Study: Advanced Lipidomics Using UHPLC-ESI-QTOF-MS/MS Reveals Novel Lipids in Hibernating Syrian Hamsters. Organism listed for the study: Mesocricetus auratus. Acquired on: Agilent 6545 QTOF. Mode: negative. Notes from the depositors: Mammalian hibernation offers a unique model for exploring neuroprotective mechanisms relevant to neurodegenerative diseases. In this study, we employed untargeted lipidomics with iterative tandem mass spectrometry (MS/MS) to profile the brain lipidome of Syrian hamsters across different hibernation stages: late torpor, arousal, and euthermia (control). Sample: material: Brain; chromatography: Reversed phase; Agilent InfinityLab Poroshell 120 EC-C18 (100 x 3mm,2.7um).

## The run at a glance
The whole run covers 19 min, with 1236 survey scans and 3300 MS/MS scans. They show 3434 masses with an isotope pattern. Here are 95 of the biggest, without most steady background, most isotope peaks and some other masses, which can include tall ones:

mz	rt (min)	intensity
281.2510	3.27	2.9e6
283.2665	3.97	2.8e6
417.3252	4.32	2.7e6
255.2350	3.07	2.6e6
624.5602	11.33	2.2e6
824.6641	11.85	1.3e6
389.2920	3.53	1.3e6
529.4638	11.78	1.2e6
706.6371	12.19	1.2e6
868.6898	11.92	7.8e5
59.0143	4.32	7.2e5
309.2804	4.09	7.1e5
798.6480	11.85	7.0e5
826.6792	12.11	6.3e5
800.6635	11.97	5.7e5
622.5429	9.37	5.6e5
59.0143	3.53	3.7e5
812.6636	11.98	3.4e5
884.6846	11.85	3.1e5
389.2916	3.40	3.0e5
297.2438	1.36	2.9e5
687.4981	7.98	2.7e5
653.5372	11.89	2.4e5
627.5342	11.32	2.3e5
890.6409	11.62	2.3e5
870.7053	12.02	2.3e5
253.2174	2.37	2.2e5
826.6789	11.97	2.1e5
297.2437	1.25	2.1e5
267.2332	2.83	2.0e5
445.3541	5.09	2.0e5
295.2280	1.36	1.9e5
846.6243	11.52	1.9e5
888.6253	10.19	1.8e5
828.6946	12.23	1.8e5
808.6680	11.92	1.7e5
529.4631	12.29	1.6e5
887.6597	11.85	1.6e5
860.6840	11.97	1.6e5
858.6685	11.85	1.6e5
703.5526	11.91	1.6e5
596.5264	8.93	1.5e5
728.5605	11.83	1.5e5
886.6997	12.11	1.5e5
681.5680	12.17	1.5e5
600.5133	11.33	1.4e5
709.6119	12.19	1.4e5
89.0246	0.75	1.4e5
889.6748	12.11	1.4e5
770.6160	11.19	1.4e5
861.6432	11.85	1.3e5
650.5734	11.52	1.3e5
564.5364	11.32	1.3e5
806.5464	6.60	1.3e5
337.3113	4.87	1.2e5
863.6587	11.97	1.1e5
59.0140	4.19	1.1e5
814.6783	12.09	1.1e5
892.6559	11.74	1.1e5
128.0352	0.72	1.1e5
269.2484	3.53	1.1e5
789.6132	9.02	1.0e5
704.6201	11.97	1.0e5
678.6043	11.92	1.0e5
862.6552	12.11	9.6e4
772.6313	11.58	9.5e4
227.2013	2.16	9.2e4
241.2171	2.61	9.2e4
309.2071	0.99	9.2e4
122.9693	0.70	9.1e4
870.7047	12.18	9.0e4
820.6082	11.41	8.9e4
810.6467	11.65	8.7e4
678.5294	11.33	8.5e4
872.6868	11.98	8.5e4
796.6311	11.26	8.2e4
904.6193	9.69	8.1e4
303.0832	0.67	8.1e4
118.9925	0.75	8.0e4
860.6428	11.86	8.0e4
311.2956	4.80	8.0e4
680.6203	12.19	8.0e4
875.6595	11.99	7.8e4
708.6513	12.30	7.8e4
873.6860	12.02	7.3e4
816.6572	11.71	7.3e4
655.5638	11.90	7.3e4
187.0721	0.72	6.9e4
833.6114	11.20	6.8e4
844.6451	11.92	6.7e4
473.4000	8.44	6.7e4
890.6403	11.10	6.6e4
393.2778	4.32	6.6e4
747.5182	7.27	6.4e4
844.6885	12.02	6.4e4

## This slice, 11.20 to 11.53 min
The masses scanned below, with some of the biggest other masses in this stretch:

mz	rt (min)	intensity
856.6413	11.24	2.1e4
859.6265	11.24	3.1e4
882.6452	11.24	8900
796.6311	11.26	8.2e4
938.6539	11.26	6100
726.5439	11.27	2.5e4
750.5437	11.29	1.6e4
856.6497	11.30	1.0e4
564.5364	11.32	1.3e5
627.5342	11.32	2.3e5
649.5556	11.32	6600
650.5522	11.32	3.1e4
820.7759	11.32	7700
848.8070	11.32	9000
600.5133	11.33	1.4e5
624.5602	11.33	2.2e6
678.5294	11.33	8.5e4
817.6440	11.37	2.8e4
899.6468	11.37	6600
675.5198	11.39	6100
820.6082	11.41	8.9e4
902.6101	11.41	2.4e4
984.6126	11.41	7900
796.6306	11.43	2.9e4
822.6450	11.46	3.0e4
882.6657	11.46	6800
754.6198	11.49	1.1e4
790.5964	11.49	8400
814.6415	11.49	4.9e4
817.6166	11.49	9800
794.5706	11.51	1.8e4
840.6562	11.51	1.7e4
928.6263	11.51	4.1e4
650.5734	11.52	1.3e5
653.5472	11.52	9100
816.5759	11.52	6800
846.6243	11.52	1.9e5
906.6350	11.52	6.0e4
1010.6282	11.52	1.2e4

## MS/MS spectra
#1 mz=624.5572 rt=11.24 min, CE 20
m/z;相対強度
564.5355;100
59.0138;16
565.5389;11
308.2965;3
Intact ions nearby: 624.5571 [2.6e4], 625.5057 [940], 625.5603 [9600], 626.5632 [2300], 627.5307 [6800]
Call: Assigned ions: 564.5355 C36H70NO3-, 59.0138 C2H3O2-. Ion C38H74NO5-, likely [M+CH3COO]- of C36H71NO3; structure open.

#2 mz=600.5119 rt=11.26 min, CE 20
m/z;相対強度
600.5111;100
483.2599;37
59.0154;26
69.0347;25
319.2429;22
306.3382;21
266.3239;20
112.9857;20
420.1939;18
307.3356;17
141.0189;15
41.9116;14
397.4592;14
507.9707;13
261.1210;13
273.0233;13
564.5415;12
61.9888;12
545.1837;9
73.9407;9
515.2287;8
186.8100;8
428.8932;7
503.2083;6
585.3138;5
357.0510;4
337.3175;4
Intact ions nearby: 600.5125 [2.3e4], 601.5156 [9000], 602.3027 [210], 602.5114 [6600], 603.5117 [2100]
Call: Ion formula C36H71ClNO3-; adduct and structure open. Another ion of the same compound would help confirm this.

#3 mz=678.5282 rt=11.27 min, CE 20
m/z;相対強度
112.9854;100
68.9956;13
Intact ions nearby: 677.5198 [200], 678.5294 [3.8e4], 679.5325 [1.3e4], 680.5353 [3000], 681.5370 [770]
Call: Comes out with scan 1, and the two masses fit one molecule, C36H71NO3, as [M+CH3COO]- there and [M+CF3COO]- here. A weak lead: Cer 36:1;O2, C36H71NO3, [M+CF3COO]-. Another ion of the same compound would help confirm this.

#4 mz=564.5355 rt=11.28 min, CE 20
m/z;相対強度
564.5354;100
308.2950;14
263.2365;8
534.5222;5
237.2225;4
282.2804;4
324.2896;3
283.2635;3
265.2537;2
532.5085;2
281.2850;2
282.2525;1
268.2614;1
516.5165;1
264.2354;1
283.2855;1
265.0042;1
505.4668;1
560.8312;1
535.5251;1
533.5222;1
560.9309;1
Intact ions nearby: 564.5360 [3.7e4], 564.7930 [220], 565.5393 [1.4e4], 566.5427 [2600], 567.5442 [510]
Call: Comes out with scan 3, and together they fit one molecule, C36H71NO3, as [M+CF3COO]- there and [M-H]- here. Fragments: 534.5222 C35H68NO2-, 324.2896 C20H38NO2-, 308.2950 C20H38NO-, 282.2804 C18H36NO-, 263.2365 C18H31O-, 237.2225 C16H29O-. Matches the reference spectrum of Cer 36:1;O2: C36H71NO3, ion [M-H]-.

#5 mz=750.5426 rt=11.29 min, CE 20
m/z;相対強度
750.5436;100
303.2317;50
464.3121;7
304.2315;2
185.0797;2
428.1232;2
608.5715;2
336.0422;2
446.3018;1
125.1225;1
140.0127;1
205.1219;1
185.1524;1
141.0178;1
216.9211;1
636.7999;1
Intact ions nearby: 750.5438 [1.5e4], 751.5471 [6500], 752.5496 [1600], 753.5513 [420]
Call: Assigned product ions: 464.3121 C23H47NO6P-, 303.2317 C20H31O2-. Probably PE O-38:5, C43H78NO7P, as [M-H]-.

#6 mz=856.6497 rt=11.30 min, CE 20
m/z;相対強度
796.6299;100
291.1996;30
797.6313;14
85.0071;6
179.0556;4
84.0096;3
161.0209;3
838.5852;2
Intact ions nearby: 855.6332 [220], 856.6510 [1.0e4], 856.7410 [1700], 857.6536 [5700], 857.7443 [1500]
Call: [M+CH3COO]- of HexCer 40:2;O3, C46H87NO9.

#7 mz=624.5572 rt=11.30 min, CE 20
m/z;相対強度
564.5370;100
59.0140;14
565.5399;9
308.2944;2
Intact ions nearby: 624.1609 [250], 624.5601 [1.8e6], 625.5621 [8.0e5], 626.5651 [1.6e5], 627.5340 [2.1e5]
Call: Comes out with scan 2, and together they fit one molecule, C36H71NO3, as [M+Cl]- there and [M+CH3COO]- here. That would make the ion C38H74NO5-.

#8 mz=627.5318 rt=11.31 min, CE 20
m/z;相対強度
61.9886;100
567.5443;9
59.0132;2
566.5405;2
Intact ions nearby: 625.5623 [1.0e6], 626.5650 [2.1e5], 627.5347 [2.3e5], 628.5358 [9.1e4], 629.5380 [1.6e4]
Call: Comes out with scan 4, and together they fit one molecule, C36H71NO3, as [M-H]- there and [M+NO3]- here. Without that clue: Candidate ion formulas, none certain: C36H71N2O6-, score 0.33. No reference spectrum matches.

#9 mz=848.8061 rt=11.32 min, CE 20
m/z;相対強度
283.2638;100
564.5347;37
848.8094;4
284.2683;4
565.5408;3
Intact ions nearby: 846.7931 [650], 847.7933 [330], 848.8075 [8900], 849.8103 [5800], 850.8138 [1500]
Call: Assigned ions: 564.5347 C36H70NO3-, 283.2638 C18H35O2-. Ion formula C54H106NO5-; adduct and structure open. Class: Fatty Acyls.

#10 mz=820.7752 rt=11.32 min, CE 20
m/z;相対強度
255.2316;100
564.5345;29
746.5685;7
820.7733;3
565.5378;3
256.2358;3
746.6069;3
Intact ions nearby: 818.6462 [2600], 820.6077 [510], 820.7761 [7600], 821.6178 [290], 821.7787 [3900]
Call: Fragment formulas: 564.5345 C36H70NO3-, 255.2316 C16H31O2-. Tentative composition C52H102NO5-.

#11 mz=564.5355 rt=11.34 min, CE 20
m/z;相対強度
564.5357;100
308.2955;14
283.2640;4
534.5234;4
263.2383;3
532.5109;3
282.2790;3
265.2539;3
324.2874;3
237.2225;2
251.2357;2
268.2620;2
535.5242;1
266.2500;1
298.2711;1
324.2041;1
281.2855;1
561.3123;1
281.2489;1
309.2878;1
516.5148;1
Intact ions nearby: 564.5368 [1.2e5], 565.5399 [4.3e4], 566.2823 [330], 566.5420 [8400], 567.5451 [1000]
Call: Appears at about the same time as scan 3, and together they fit one molecule, C36H71NO3, as [M+CF3COO]- there and [M-H]- here. Fragments: 308.2955 C20H38NO-, 283.2640 C18H35O2-. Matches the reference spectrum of Cer 36:1;O2: C36H71NO3, ion [M-H]-. Sum composition; the individual chains are not resolved.

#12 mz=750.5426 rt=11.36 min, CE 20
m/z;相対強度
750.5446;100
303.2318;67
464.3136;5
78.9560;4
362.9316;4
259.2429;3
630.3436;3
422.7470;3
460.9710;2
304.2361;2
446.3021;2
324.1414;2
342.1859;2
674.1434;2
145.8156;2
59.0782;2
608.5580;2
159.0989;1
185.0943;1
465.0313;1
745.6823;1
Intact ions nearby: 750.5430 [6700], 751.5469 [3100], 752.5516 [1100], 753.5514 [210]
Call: Probably PE O-38:5, C43H78NO7P, as [M-H]-. This scan alone may not settle the call.

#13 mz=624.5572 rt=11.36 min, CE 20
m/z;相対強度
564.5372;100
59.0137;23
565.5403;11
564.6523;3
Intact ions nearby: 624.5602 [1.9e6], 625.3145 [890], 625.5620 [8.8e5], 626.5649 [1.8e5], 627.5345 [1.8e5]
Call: Elutes with scan 2, and the two masses fit one molecule, C36H71NO3, as [M+Cl]- there and [M+CH3COO]- here. So this ion is probably C38H74NO5-.

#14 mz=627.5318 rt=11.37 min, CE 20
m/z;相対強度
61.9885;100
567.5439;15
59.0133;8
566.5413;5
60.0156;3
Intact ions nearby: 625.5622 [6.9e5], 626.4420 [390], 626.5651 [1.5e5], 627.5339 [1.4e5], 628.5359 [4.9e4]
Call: Comes out with scan 4, and the two masses fit one molecule, C36H71NO3, as [M-H]- there and [M+NO3]- here. From this scan alone: By mass alone: 59.0133 C2H3O2-. Candidate ion formulas, none certain: C36H71N2O6-, score 0.39. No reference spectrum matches.

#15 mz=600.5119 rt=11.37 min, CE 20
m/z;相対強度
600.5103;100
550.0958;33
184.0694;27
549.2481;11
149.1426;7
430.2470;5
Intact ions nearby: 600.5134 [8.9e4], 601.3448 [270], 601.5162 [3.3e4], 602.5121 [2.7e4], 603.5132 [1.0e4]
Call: Appears at about the same time as scan 4, and the two masses fit one molecule, C36H71NO3, as [M-H]- there and [M+Cl]- here. That would make the ion C36H71ClNO3-.

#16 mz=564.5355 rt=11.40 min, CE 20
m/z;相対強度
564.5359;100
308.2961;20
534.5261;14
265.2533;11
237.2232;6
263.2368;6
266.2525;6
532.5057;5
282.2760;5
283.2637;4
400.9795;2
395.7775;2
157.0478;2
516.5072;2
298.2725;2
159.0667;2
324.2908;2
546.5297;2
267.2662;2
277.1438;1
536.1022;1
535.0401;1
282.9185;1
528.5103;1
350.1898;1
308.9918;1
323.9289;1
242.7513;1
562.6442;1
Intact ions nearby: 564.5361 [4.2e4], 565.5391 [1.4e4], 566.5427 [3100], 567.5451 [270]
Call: Elutes with scan 3, and together they fit one molecule, C36H71NO3, as [M+CF3COO]- there and [M-H]- here. Precursor loses CH2O to 534.5261. Probably Cer 36:1;O2, C36H71NO3, as [M-H]-. Another ion of the same compound would help confirm this.

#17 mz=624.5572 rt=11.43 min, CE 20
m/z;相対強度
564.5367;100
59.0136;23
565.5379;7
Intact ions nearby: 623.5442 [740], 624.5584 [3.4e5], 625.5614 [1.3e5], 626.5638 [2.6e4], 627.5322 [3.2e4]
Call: Appears at about the same time as scan 2, and the two masses fit one molecule, C36H71NO3, as [M+Cl]- there and [M+CH3COO]- here. The ion is then C38H74NO5-.

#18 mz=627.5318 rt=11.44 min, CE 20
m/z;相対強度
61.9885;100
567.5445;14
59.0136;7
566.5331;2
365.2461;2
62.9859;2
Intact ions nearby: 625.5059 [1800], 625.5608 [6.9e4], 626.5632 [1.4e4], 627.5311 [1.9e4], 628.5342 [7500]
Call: Appears at about the same time as scan 4, and together they fit one molecule, C36H71NO3, as [M-H]- there and [M+NO3]- here. Going by this scan only: By mass alone: 59.0136 C2H3O2-. Candidate ion formulas, none certain: C36H71N2O6-, score 0.39. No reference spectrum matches.

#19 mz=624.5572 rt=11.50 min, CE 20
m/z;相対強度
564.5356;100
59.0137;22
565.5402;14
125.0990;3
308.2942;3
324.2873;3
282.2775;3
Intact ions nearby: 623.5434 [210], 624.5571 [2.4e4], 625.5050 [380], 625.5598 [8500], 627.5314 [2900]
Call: This mass peaks at the same time as that of scan 2, and together they fit one molecule, C36H71NO3, as [M+Cl]- there and [M+CH3COO]- here. The ion is then C38H74NO5-.

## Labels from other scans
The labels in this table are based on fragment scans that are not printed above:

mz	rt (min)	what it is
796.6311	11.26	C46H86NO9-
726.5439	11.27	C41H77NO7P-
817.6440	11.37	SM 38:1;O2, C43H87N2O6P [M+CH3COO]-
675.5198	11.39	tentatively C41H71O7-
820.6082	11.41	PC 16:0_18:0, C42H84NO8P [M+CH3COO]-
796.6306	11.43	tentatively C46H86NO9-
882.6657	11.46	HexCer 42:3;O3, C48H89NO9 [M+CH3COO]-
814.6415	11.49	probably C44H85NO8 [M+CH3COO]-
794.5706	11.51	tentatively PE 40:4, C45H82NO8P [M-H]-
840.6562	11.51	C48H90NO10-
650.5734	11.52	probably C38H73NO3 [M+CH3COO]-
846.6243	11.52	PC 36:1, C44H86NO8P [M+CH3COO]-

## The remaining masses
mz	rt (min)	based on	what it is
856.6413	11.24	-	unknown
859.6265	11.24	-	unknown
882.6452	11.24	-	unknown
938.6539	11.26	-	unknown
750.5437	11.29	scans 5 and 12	likely PE O-38:5, C43H78NO7P [M-H]-
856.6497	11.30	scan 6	HexCer 40:2;O3, C46H87NO9 [M+CH3COO]-
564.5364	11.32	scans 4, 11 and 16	putatively Cer 36:1;O2, C36H71NO3 [M-H]-
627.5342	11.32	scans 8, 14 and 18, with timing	probably [M+NO3]- of the molecule that gives 564.5364 (putatively Cer 36:1;O2)
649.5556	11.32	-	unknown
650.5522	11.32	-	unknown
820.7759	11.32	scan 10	tentatively C52H102NO5-
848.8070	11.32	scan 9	C54H106NO5-
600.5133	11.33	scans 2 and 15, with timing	probably [M+Cl]- of the molecule that gives 564.5364 (putatively Cer 36:1;O2)
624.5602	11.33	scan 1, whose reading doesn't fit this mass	unknown
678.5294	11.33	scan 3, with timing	probably [M+CF3COO]- of the molecule that gives 564.5364 (putatively Cer 36:1;O2)
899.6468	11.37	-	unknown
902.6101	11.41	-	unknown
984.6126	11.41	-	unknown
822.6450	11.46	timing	probably [M-H]- of the molecule that gives 882.6657 (HexCer 42:3;O3)
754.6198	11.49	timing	probably [M-H]- of the molecule that gives 814.6415 (C44H85NO8)
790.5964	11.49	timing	probably [M+Cl]- of the molecule that gives 814.6415 (C44H85NO8)
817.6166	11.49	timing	probably [M+NO3]- of the molecule that gives 814.6415 (C44H85NO8)
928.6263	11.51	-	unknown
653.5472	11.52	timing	probably [M+NO3]- of the molecule that gives 650.5734 (C38H73NO3)
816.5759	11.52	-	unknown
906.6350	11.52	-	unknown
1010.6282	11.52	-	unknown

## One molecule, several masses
- At 11.32 min, 4 masses probably come from one molecule, putatively Cer 36:1;O2 (C36H71NO3): 564.5364 [M-H]-, 600.5133 [M+Cl]-, 627.5342 [M+NO3]- and 678.5294 [M+CF3COO]-.
- At 11.46 min, 2 masses probably come from one molecule, HexCer 42:3;O3 (C48H89NO9): 882.6657 [M+CH3COO]- and 822.6450 [M-H]-.
- At 11.49 min, 4 masses probably come from one molecule, C44H85NO8: 814.6415 [M+CH3COO]-, 754.6198 [M-H]-, 790.5964 [M+Cl]- and 817.6166 [M+NO3]-.
- At 11.52 min, 2 masses probably come from one molecule, C38H73NO3: 650.5734 [M+CH3COO]- and 653.5472 [M+NO3]-.